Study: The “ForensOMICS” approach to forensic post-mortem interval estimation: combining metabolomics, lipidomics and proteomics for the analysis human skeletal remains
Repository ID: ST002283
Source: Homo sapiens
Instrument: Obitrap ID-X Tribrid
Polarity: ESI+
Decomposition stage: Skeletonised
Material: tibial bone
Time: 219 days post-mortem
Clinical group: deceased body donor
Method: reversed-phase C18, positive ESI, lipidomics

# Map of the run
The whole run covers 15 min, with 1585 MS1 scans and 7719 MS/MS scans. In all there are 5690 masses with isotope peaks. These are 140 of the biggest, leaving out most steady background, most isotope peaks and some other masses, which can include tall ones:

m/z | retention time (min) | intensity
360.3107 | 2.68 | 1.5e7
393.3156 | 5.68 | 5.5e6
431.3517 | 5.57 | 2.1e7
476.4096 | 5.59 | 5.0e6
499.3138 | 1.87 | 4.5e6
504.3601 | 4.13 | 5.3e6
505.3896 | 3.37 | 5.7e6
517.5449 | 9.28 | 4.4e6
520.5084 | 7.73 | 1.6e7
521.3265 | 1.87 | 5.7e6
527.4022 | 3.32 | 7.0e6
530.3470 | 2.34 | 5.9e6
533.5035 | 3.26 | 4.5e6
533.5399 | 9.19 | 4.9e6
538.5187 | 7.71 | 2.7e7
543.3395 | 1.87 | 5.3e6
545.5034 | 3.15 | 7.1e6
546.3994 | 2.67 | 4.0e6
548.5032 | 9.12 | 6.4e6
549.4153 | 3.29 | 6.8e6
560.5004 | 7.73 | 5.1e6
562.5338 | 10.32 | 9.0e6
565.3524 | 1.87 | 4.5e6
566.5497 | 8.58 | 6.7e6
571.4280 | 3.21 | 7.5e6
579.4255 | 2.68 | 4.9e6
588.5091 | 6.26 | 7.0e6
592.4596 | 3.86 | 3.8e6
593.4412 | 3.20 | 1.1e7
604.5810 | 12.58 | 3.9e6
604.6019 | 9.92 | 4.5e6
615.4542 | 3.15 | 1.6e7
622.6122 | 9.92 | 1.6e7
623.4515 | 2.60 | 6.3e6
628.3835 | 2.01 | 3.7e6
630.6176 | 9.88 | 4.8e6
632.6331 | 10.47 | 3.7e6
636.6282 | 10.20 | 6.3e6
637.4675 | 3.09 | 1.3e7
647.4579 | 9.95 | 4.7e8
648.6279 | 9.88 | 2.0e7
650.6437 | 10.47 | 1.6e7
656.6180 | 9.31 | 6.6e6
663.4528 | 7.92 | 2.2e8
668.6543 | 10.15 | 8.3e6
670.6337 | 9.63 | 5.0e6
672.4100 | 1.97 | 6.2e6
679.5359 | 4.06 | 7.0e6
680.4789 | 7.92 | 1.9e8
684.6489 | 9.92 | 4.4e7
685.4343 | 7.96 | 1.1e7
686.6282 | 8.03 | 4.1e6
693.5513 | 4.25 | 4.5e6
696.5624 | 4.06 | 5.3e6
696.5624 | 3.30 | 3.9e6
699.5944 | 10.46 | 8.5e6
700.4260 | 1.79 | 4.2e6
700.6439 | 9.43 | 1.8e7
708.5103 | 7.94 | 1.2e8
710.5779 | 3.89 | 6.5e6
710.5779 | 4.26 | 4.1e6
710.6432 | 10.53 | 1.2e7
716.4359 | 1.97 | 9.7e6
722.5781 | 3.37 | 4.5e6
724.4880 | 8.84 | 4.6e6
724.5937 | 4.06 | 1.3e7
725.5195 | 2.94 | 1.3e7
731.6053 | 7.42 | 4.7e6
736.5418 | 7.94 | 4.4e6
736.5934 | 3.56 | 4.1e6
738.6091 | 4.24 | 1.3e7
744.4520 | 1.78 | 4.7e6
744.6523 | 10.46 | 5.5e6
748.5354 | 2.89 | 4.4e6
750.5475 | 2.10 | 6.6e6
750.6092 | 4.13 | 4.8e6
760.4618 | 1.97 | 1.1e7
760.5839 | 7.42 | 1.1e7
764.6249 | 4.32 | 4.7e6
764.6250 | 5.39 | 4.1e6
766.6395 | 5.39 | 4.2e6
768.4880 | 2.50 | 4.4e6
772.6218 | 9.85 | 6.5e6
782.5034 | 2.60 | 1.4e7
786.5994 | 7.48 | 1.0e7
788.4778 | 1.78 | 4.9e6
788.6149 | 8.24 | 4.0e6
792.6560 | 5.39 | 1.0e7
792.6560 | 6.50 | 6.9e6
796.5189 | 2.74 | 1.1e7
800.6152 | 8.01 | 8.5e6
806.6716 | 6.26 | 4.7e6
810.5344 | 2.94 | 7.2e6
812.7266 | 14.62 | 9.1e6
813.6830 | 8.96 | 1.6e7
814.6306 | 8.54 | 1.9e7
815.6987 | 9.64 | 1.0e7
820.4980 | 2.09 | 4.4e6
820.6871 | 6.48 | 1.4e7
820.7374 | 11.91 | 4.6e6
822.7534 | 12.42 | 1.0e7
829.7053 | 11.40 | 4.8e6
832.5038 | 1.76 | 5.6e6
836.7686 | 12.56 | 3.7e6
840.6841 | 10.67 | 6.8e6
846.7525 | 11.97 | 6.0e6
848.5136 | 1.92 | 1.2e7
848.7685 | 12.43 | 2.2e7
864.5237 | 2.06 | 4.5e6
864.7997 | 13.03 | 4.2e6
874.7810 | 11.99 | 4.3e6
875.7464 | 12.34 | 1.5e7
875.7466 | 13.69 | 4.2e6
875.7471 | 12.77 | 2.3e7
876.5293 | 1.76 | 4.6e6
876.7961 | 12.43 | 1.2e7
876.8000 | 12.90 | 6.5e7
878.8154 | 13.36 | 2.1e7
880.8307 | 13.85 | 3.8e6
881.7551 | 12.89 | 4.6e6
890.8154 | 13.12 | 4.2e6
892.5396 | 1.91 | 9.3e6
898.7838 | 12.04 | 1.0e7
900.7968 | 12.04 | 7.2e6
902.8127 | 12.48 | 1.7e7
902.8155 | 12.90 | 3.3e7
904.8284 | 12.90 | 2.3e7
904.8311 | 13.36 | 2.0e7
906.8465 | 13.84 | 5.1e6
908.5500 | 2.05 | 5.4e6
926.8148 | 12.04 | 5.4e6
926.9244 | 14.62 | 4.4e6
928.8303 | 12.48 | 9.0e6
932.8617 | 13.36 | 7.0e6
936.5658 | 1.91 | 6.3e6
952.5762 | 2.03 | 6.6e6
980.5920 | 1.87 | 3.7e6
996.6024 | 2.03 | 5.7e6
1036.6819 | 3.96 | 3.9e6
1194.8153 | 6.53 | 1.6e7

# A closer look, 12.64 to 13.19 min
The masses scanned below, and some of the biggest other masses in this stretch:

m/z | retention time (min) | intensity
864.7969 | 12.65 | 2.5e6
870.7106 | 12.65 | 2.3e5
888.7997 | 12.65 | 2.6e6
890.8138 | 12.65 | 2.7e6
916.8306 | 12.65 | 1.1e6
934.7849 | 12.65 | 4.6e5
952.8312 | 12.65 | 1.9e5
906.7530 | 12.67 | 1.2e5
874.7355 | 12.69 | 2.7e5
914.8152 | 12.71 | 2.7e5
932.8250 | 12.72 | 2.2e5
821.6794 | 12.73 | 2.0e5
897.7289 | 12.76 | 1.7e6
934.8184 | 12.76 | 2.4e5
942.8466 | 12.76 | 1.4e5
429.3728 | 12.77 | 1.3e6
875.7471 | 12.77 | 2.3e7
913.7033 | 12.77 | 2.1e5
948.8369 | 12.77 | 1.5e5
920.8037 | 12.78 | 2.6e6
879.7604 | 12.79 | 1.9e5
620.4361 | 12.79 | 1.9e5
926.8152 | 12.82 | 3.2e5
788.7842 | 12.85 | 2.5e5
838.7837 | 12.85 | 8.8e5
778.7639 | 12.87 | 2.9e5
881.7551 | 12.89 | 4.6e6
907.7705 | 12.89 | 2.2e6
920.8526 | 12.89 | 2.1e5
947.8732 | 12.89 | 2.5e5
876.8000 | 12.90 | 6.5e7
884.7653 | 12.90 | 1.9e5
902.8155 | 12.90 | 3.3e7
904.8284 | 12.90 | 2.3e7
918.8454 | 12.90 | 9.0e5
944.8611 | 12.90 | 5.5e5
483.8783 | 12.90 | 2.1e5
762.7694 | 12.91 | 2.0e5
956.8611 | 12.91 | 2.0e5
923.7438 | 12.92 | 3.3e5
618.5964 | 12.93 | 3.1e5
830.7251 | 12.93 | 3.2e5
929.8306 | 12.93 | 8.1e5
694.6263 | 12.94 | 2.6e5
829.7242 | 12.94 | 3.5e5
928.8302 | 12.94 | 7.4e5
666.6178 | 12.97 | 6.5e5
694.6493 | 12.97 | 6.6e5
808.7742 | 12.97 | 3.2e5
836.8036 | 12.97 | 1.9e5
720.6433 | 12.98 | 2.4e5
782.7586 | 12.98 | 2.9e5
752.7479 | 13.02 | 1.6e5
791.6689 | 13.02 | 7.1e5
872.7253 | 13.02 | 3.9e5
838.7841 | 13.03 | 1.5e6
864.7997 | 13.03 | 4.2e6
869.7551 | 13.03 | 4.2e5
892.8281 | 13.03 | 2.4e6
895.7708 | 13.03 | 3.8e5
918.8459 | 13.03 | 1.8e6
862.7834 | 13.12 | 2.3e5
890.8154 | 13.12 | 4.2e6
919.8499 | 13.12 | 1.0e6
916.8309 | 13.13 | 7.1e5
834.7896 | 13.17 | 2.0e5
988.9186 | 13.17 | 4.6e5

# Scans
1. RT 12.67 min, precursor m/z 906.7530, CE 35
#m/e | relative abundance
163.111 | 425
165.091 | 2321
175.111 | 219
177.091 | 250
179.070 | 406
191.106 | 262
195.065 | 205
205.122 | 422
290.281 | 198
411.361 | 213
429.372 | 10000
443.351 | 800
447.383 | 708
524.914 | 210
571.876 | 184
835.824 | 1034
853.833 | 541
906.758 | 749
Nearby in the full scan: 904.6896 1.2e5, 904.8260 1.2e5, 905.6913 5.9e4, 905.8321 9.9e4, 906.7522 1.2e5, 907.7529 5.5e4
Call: Ion formula probably C55H102NO8+.

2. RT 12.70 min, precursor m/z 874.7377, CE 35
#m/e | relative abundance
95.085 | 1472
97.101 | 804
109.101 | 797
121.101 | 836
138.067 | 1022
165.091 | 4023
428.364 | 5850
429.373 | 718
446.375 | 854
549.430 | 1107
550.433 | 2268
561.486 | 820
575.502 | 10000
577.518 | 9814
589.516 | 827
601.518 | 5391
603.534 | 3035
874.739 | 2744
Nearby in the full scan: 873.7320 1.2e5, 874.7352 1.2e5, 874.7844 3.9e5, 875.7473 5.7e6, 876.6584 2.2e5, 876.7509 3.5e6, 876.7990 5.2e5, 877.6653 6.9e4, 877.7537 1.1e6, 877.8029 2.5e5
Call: Low-mass fragments fit 165.091 C10H13O2+, 121.101 C9H13+, 109.101 C8H13+, 97.101 C7H13+, 95.085 C7H11+. Formula: undetermined. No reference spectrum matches. The spectrum may be mixed.

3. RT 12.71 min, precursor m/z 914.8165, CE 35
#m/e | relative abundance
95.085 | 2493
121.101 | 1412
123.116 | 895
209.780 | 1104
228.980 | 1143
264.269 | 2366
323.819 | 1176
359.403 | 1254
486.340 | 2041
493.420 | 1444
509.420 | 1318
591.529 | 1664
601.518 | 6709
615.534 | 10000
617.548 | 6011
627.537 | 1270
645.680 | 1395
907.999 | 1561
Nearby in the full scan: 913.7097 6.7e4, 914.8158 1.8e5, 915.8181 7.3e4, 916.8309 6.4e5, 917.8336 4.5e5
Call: Ion formula C58H108NO6+; adduct and structure open. Estimated probability 1.00.
Peak formulas, by exact mass:
  m/z 95.085 C7H11+
  m/z 121.101 C9H13+
  m/z 123.116 C9H15+
  m/z 264.269 C18H34N+
  m/z 509.420 C31H57O5+
  m/z 601.518 C39H69O4+
  m/z 615.534 C40H71O4+
  m/z 617.548 C40H73O4+

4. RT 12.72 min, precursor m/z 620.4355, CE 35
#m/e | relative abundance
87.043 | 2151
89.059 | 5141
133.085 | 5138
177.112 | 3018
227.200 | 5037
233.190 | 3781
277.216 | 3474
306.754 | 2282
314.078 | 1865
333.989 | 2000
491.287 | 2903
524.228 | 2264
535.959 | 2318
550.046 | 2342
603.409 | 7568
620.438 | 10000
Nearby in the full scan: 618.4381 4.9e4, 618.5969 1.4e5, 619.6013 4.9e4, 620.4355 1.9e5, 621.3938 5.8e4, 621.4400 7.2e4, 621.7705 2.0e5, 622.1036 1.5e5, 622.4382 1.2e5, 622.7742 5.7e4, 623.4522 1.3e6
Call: C32H62NO10+; most likely C32H58O10 as [M+NH4]+. No structure assigned. Estimated probability 0.93.
Structure candidates for C32H58O10 [M+NH4]+, most likely first:
  Igepal CA, CC(C)(C)CC(C)(C)c1ccc(OCCOCCOCCOCCOCCOCCOCCOCCOCCO)cc1 29%
  CCCCCCCCc1ccc(OCCOCCOCCOCCOCCOCCOCCOCCOCCO)cc1 17%
  CCCCCCCCc1ccccc1OCCOCCOCCOCCOCCOCCOCCOCCOCCO 3%
  other 51%
Peak formulas, by exact mass:
  m/z 87.043 C4H7O2+
  m/z 89.059 C4H9O2+
  m/z 177.112 C8H17O4+
  m/z 227.200 C14H27O2+
  m/z 233.190 C16H25O+
  m/z 277.216 C18H29O2+
  m/z 603.409 C32H59O10+ loss of NH3
  m/z 620.438 C32H62NO10+ precursor

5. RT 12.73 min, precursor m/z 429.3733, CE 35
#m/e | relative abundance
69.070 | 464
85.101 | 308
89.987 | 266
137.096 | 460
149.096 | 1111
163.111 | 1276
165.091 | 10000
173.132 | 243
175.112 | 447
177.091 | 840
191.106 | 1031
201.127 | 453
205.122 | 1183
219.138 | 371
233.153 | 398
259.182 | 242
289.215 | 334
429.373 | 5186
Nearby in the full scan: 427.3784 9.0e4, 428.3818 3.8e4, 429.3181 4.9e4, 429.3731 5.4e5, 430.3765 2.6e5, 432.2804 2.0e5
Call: Ion formula C29H49O2+; adduct and structure open. Estimated probability 0.99.
Structure candidates, most likely first:
  Cc1c(C)c2c(c(C)c1O)C=CC(C)(CCCC(C)CCCC(C)CCCC(C)C)O2 as [M+H]+ 12%
  Tocopherylquinone, CC1=C(C)C(=O)C(CCC(C)(O)CCCC(C)CCCC(C)CCCC(C)C)=C(C)C1=O as [M+H-H2O]+ 9%
  Cc1c(C)c2c(c(C)c1O)CCC(C)(CCCC(C)CCCC(C)CCCC(C)(C)O)O2 as [M+H-H2O]+ 4%
  13-hydroxy-alpha-tocopherol, Cc1c(C)c2c(c(C)c1O)CCC(C)(CCCC(C)CCCC(C)CCCC(C)CO)O2 as [M+H-H2O]+ 3%
  other 72%
Peak formulas, by exact mass:
  m/z 69.070 C5H9+
  m/z 137.096 C9H13O+
  m/z 149.096 C10H13O+
  m/z 163.111 C11H15O+
  m/z 165.091 C10H13O2+
  m/z 175.112 C12H15O+
  m/z 177.091 C11H13O2+
  m/z 191.106 C12H15O2+
  m/z 201.127 C14H17O+
  m/z 205.122 C13H17O2+
  m/z 429.373 C29H49O2+ precursor

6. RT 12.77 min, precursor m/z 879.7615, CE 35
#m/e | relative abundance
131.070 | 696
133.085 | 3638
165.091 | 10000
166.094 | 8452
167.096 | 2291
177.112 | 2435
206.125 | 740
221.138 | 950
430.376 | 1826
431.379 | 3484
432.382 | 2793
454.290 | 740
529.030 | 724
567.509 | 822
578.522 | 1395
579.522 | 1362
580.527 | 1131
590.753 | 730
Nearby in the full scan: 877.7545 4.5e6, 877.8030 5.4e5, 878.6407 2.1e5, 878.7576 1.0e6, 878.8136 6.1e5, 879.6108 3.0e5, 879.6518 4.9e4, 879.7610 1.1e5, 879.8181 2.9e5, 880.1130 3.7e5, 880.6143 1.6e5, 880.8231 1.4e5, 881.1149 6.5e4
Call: Low-mass fragments fit 165.091 C10H13O2+, 131.070 C6H11O3+. Formula: undetermined. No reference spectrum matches. The spectrum may be mixed.

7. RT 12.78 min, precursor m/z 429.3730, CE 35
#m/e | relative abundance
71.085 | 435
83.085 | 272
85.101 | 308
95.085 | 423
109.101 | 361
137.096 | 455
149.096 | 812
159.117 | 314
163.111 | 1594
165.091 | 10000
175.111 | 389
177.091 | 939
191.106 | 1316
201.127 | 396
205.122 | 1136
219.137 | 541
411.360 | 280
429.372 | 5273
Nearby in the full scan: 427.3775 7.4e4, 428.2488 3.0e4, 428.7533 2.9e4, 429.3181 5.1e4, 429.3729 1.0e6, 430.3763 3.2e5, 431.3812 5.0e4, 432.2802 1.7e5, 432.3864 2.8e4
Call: Ion formula C29H49O2+; adduct and structure open. May be an in-source fragment. Estimated probability 0.99.
Peak formulas, by exact mass:
  m/z 71.085 C5H11+
  m/z 95.085 C7H11+
  m/z 137.096 C9H13O+
  m/z 149.096 C10H13O+
  m/z 163.111 C11H15O+
  m/z 165.091 C10H13O2+
  m/z 177.091 C11H13O2+
  m/z 191.106 C12H15O2+
  m/z 205.122 C13H17O2+
  m/z 219.137 C14H19O2+
  m/z 429.372 C29H49O2+ precursor

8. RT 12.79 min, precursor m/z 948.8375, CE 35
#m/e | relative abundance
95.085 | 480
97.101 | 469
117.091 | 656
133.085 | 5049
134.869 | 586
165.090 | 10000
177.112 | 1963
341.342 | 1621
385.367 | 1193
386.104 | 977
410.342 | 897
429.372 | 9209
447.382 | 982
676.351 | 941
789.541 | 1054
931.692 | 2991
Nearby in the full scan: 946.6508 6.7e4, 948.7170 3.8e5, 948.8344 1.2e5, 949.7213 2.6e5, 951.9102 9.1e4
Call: Low-mass fragments fit 117.091 C6H13O2+. Formula: undetermined. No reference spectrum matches. The spectrum may be mixed.

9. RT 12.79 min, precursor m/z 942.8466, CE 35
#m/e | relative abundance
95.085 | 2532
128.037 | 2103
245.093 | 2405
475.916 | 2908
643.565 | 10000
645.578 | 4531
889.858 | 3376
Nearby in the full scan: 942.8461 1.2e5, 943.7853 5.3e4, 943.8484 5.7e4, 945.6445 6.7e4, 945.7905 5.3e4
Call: C60H112NO6+; most likely C60H108O6 as [M+NH4]+. No structure assigned. Estimated probability 0.93.
Peak formulas, by exact mass:
  m/z 95.085 C7H11+
  m/z 643.565 C42H75O4+
  m/z 645.578 C42H77O4+

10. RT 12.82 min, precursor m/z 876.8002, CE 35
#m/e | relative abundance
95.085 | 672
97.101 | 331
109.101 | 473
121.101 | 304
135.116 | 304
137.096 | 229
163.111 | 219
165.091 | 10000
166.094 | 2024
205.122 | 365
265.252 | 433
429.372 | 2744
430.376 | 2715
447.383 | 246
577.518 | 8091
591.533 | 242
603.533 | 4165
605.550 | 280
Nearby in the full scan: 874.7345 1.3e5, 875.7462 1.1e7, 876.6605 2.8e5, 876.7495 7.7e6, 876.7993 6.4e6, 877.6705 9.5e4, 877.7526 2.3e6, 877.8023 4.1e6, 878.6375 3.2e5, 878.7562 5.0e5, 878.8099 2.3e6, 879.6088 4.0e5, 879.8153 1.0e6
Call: C55H106NO6+; most likely C55H102O6 as [M+NH4]+. No structure assigned. Estimated probability 0.97.
Peak formulas, by exact mass:
  m/z 95.085 C7H11+
  m/z 109.101 C8H13+
  m/z 165.091 C10H13O2+
  m/z 265.252 C18H33O+
  m/z 429.372 C29H49O2+
  m/z 577.518 C37H69O4+
  m/z 603.533 C39H71O4+

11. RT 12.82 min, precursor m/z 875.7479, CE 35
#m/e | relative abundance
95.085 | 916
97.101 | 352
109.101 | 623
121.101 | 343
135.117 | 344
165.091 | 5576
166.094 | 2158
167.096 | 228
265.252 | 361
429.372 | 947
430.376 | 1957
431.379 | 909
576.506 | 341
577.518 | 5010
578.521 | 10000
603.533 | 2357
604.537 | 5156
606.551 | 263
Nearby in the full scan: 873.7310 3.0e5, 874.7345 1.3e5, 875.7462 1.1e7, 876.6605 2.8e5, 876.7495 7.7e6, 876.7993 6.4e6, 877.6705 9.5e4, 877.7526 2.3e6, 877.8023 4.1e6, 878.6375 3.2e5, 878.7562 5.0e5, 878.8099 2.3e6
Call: Low-mass fragments fit 165.091 C10H13O2+, 109.101 C8H13+, 95.085 C7H11+. Formula: undetermined. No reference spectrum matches.

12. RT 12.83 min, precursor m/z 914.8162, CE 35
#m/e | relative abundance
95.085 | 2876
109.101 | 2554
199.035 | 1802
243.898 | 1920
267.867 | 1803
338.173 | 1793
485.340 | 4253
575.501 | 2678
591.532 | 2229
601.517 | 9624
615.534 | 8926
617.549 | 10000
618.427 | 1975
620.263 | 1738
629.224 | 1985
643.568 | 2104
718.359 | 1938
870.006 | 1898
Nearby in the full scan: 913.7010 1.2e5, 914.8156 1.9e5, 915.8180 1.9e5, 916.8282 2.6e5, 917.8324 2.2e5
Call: [M+NH4]+ of TG 55:4, C58H104O6 (rule-based lipid annotation).
Peak formulas, by exact mass:
  m/z 95.085 C7H11+
  m/z 109.101 C8H13+
  m/z 575.501 C37H67O4+
  m/z 591.532 C38H71O4+
  m/z 601.517 C39H69O4+
  m/z 615.534 C40H71O4+
  m/z 617.549 C40H73O4+

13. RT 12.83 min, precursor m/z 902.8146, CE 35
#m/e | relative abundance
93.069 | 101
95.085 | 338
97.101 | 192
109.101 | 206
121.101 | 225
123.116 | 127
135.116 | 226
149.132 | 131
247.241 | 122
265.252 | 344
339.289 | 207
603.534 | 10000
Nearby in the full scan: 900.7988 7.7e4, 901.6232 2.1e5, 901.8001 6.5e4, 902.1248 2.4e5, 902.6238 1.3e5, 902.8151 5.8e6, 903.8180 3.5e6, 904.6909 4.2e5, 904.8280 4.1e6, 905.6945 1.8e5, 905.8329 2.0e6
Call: Level 3: TG 54:3 | C57H104O6 | [M+NH4]+.
Peak formulas, by exact mass:
  m/z 603.534 C39H71O4+

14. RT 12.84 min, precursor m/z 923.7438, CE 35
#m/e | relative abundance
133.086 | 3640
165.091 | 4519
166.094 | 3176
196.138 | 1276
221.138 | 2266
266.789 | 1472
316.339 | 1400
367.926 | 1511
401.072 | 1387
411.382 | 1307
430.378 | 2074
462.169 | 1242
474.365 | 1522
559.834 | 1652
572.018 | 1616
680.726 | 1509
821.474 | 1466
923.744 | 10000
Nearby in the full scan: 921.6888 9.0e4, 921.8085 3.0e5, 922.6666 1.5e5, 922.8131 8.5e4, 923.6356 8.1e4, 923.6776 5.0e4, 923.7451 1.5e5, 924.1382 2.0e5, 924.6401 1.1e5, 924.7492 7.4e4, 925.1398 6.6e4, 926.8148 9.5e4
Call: Appears at about the same time as scan 13, and the two masses fit one molecule, C57H104O6, as [M+NH4]+ there and [M+K]+ here. The ion is then C57H104KO6+.

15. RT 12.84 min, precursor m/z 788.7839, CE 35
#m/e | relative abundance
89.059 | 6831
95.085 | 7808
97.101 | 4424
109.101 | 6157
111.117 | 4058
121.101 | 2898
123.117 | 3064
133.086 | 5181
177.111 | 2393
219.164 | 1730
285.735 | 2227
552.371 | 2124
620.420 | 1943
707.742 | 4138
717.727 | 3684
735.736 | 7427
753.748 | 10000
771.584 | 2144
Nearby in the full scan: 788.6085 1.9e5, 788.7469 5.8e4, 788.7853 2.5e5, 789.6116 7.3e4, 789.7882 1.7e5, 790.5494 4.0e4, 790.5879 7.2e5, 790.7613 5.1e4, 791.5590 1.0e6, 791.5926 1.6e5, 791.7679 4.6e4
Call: Ion formula probably C52H102NO3+. Estimated probability 0.79.
Peak formulas, by exact mass:
  m/z 95.085 C7H11+
  m/z 97.101 C7H13+
  m/z 109.101 C8H13+
  m/z 111.117 C8H15+
  m/z 121.101 C9H13+
  m/z 123.117 C9H15+
  m/z 707.742 C51H95+
  m/z 717.727 C52H93+
  m/z 735.736 C52H95O+ loss of 2 H2O + NH3
  m/z 753.748 C52H97O2+ loss of H2O + NH3

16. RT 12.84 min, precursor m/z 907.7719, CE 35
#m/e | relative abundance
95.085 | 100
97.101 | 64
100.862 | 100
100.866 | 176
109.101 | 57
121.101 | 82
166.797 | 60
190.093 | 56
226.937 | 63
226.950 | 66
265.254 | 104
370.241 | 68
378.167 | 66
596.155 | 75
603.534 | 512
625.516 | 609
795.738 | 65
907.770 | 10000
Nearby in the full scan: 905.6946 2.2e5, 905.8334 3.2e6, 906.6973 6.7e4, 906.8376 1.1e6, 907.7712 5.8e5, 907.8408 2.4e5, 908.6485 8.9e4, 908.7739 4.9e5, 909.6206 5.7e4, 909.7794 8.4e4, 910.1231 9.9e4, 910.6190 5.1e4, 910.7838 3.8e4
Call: Elutes with scan 13, and together they fit one molecule, C57H104O6, as [M+NH4]+ there and [M+Na]+ here. The ion is then C57H104NaO6+.
Peak formulas, by exact mass:
  m/z 95.085 C7H11+
  m/z 97.101 C7H13+
  m/z 109.101 C8H13+
  m/z 121.101 C9H13+
  m/z 603.534 C39H71O4+
  m/z 795.738 C50H99O6+
  m/z 907.770 C57H104NaO6+ precursor

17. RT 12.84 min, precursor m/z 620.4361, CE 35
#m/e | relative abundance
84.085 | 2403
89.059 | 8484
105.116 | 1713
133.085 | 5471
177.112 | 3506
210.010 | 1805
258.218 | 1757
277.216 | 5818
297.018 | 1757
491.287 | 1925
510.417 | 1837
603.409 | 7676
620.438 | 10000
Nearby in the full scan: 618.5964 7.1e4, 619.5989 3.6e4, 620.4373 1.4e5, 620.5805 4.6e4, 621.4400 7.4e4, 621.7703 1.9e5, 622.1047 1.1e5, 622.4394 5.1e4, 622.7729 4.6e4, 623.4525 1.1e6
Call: Tentatively Igepal CA, CC(C)(C)CC(C)(C)c1ccc(OCCOCCOCCOCCOCCOCCOCCOCCOCCO)cc1 or a related isomer (C32H58O10, [M+NH4]+). Estimated probability 0.52. Likely class: Benzene and substituted derivatives.
Structure candidates for C32H58O10 [M+NH4]+, most likely first:
  Igepal CA, CC(C)(C)CC(C)(C)c1ccc(OCCOCCOCCOCCOCCOCCOCCOCCOCCO)cc1 39%
  CCCCCCCCc1ccc(OCCOCCOCCOCCOCCOCCOCCOCCOCCO)cc1 6%
  other 55%
Peak formulas, by exact mass:
  m/z 89.059 C4H9O2+
  m/z 177.112 C8H17O4+
  m/z 277.216 C18H29O2+
  m/z 603.409 C32H59O10+ loss of NH3
  m/z 620.438 C32H62NO10+ precursor

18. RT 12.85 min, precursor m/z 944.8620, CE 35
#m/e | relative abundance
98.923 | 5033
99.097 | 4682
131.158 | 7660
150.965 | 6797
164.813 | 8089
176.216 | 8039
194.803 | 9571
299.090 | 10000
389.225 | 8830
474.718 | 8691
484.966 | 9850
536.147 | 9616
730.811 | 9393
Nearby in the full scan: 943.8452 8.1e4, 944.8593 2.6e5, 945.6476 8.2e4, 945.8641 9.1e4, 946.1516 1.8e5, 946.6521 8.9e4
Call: Ion formula probably C60H114NO6+. Much of the strong signal is not assigned to this ion.

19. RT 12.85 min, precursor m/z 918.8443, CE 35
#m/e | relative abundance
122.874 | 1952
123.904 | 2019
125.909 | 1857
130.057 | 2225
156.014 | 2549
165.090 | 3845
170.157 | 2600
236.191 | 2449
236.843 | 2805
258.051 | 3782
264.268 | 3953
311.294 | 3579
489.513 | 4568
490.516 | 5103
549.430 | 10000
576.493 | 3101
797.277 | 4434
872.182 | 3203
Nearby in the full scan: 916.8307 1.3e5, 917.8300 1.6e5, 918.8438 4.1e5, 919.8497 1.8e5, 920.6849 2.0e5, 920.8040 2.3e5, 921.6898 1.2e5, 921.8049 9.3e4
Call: Ion formula probably C58H112NO6+. This scan alone may not settle the call. Much of the strong signal is not assigned to this ion.

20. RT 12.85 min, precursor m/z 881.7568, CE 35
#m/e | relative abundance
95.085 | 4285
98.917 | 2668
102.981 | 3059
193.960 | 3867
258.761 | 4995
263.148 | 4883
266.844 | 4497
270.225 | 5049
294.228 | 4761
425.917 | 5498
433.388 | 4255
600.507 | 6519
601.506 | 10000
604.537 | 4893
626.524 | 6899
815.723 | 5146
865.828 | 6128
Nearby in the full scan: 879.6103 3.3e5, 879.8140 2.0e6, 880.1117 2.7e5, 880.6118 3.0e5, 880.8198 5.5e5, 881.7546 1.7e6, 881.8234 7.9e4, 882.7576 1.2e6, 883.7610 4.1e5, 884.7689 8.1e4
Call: Comes out with scan 10, and together they fit one molecule, C55H102O6, as [M+NH4]+ there and [M+Na]+ here. That would make the ion C55H102NaO6+.

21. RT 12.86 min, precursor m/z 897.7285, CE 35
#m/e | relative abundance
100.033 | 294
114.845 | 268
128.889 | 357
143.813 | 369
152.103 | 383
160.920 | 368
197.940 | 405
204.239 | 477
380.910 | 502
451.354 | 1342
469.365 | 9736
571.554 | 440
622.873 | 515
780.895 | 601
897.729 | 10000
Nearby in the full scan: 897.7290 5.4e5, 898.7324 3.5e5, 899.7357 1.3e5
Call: Ion formula probably C55H102KO6+.
Peak formulas, by exact mass:
  m/z 571.554 C38H76K+
  m/z 897.729 C55H102KO6+ precursor

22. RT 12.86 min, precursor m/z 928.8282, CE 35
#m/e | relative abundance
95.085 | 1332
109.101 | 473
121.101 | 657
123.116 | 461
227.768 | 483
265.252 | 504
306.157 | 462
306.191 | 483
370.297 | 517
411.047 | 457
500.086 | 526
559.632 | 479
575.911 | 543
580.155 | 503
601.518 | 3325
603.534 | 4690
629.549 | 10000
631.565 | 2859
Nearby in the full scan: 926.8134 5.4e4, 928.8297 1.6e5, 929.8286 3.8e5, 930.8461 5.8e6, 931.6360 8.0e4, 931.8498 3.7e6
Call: Low-mass fragments fit 121.101 C9H13+, 95.085 C7H11+. Formula: undetermined. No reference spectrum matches.

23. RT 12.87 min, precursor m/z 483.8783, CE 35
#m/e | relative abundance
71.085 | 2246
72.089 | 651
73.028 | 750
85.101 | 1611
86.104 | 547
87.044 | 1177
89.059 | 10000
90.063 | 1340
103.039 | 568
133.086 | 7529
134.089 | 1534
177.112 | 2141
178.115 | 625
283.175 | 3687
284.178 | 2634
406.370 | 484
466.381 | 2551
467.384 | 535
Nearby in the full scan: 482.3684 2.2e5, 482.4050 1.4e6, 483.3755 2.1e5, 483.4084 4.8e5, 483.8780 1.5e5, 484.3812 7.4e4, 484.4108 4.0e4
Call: Low-mass fragments fit 103.039 C4H7O3+, 89.059 C4H9O2+, 87.044 C4H7O2+, 85.101 C6H13+, 73.028 C3H5O2+, 71.085 C5H11+. Often a marker: 89.059 (polyethylene glycol unit); isomers are possible. Formula: undetermined. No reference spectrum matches. The spectrum may be mixed.

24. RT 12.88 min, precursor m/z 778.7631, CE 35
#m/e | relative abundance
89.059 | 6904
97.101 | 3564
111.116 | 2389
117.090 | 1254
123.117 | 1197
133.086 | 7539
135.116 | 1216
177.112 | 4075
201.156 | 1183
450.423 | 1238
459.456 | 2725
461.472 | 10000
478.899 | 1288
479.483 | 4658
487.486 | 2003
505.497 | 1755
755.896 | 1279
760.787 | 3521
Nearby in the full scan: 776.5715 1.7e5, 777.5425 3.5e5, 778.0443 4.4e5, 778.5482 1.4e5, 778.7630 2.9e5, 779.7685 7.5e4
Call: Ion formula probably C50H100NO4+. This ion alone may not settle the call. Estimated probability 0.69.
Peak formulas, by exact mass:
  m/z 97.101 C7H13+
  m/z 111.116 C8H15+
  m/z 117.090 C6H13O2+
  m/z 123.117 C9H15+
  m/z 135.116 C10H15+
  m/z 461.472 C32H61O+
  m/z 505.497 C34H65O2+

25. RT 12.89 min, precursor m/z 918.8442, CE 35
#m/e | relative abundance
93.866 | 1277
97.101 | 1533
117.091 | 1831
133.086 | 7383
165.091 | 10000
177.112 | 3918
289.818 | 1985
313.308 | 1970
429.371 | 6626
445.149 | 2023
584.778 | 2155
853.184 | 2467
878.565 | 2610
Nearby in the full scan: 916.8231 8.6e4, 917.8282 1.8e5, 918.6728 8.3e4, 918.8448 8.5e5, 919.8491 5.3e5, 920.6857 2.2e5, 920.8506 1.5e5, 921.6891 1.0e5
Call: Ion formula probably C58H112NO6+.
Peak formulas, by exact mass:
  m/z 97.101 C7H13+
  m/z 117.091 C6H13O2+
  m/z 165.091 C10H13O2+
  m/z 313.308 C20H41O2+
  m/z 429.371 C29H49O2+

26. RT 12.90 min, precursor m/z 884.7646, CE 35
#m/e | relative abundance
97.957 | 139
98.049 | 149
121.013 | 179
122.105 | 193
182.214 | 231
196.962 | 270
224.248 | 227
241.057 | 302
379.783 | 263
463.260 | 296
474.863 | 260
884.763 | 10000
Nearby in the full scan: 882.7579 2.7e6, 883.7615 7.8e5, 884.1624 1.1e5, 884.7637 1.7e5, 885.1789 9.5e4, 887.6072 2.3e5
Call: Ion formula probably C54H103NNaO6+. This ion alone may not settle the call. The spectrum may be mixed.

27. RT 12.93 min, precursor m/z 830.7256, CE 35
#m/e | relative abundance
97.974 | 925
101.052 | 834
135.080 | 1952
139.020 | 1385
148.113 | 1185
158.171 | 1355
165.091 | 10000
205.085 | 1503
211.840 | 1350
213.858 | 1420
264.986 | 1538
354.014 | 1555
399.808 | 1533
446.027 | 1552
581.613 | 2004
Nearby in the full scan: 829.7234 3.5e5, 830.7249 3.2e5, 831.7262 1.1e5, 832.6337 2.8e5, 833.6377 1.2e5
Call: Low-mass fragments fit 165.091 C10H13O2+, 135.080 C9H11O+. Formula: undetermined. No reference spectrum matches.

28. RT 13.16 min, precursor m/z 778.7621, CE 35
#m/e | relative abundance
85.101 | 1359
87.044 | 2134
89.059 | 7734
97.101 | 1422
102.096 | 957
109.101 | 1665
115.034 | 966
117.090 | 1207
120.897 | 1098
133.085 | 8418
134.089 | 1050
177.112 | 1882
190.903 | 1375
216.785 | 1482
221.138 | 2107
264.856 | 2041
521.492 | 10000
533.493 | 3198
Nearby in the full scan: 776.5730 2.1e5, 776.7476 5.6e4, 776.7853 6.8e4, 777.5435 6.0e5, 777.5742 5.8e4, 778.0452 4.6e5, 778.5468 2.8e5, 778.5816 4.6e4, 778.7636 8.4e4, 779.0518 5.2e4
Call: Ion formula probably C50H100NO4+. This ion alone may not settle the call. Estimated probability 0.76. The spectrum may be mixed.
Peak formulas, by exact mass:
  m/z 85.101 C6H13+
  m/z 87.044 C4H7O2+
  m/z 97.101 C7H13+
  m/z 109.101 C8H13+
  m/z 117.090 C6H13O2+
  m/z 521.492 C34H65O3+

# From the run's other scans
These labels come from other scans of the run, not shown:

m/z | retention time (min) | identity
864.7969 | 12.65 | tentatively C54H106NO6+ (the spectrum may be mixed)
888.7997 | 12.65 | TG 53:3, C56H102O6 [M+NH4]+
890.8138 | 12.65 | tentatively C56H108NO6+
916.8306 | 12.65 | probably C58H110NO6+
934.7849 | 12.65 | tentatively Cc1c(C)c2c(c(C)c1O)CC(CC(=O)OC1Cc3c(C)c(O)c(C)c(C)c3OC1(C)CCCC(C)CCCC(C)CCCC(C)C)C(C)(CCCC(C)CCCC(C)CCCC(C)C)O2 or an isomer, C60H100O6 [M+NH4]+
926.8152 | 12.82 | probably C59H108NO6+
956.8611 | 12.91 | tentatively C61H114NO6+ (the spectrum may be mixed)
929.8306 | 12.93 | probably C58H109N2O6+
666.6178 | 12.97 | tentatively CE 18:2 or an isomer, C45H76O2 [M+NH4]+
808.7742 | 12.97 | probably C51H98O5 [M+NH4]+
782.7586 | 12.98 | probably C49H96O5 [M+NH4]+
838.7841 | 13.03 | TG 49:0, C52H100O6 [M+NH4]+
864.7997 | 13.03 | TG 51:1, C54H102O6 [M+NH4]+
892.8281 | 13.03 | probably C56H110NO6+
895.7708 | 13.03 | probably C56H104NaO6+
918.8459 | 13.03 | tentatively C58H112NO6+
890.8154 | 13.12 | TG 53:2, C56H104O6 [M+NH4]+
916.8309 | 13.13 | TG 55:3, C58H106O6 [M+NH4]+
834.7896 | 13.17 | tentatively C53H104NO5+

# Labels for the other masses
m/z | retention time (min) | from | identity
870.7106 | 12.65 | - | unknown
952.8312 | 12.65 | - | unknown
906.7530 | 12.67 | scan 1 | perhaps an isotope peak of C55H102NO8+
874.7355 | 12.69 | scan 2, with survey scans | probably an isotope peak of 873.7308
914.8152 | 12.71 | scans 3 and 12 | TG 55:4, C58H104O6 [M+NH4]+
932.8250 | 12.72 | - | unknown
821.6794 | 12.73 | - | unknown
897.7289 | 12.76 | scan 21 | tentatively C55H102KO6+
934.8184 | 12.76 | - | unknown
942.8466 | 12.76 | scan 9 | probably C60H108O6 [M+NH4]+
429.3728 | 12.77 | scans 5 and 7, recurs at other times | C29H49O2+ (perhaps background, or a peak's tail)
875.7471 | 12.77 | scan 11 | unknown
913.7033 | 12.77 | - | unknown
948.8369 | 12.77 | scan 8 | unknown
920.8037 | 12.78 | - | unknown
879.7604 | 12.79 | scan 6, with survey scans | probably an isotope peak of 875.7471
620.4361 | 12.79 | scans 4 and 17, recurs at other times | tentatively Igepal CA or an isomer, C32H58O10 [M+NH4]+, usually a lab contaminant (perhaps background, or a peak's tail)
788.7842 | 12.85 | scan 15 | tentatively C52H102NO3+
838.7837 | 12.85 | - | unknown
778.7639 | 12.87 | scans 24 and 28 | tentatively C50H100NO4+
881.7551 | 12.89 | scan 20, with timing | probably [M+Na]+ of the molecule that gives 876.8000 (C55H102O6)
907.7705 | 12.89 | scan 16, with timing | probably [M+Na]+ of the molecule that gives 902.8155 (TG 54:3)
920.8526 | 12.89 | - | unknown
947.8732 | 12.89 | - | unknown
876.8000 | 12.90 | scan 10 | probably C55H102O6 [M+NH4]+
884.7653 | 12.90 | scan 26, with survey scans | probably an isotope peak of 881.7551, and not the ion that its scan alone suggests
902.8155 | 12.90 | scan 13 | TG 54:3, C57H104O6 [M+NH4]+
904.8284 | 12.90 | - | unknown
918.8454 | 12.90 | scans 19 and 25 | tentatively C58H112NO6+ (the spectrum may be mixed)
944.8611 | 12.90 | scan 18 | tentatively C60H114NO6+ (the spectrum may be mixed)
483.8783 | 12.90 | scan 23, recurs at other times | unknown (perhaps background, or a peak's tail)
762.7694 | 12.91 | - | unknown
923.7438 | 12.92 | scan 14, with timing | probably [M+K]+ of the molecule that gives 902.8155 (TG 54:3)
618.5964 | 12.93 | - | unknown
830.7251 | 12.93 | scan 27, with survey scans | probably an isotope peak of 829.7242
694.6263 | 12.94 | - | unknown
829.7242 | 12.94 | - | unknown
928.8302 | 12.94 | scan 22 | unknown
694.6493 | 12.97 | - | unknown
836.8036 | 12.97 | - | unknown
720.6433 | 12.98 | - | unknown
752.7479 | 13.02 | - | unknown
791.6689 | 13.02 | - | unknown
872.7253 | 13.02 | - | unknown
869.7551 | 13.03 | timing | probably [M+Na]+ of the molecule that gives 864.7997 (TG 51:1)
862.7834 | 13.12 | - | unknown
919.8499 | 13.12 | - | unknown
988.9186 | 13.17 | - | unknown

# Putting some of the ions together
- At 12.90 min, 3 masses probably come from one molecule, TG 54:3 (C57H104O6): 902.8155 [M+NH4]+, 907.7705 [M+Na]+ and 923.7438 [M+K]+.
- At 12.90 min, 2 masses probably come from one molecule, C55H102O6: 876.8000 [M+NH4]+ and 881.7551 [M+Na]+.
- At 13.03 min, 2 masses probably come from one molecule, TG 51:1 (C54H102O6): 864.7997 [M+NH4]+ and 869.7551 [M+Na]+.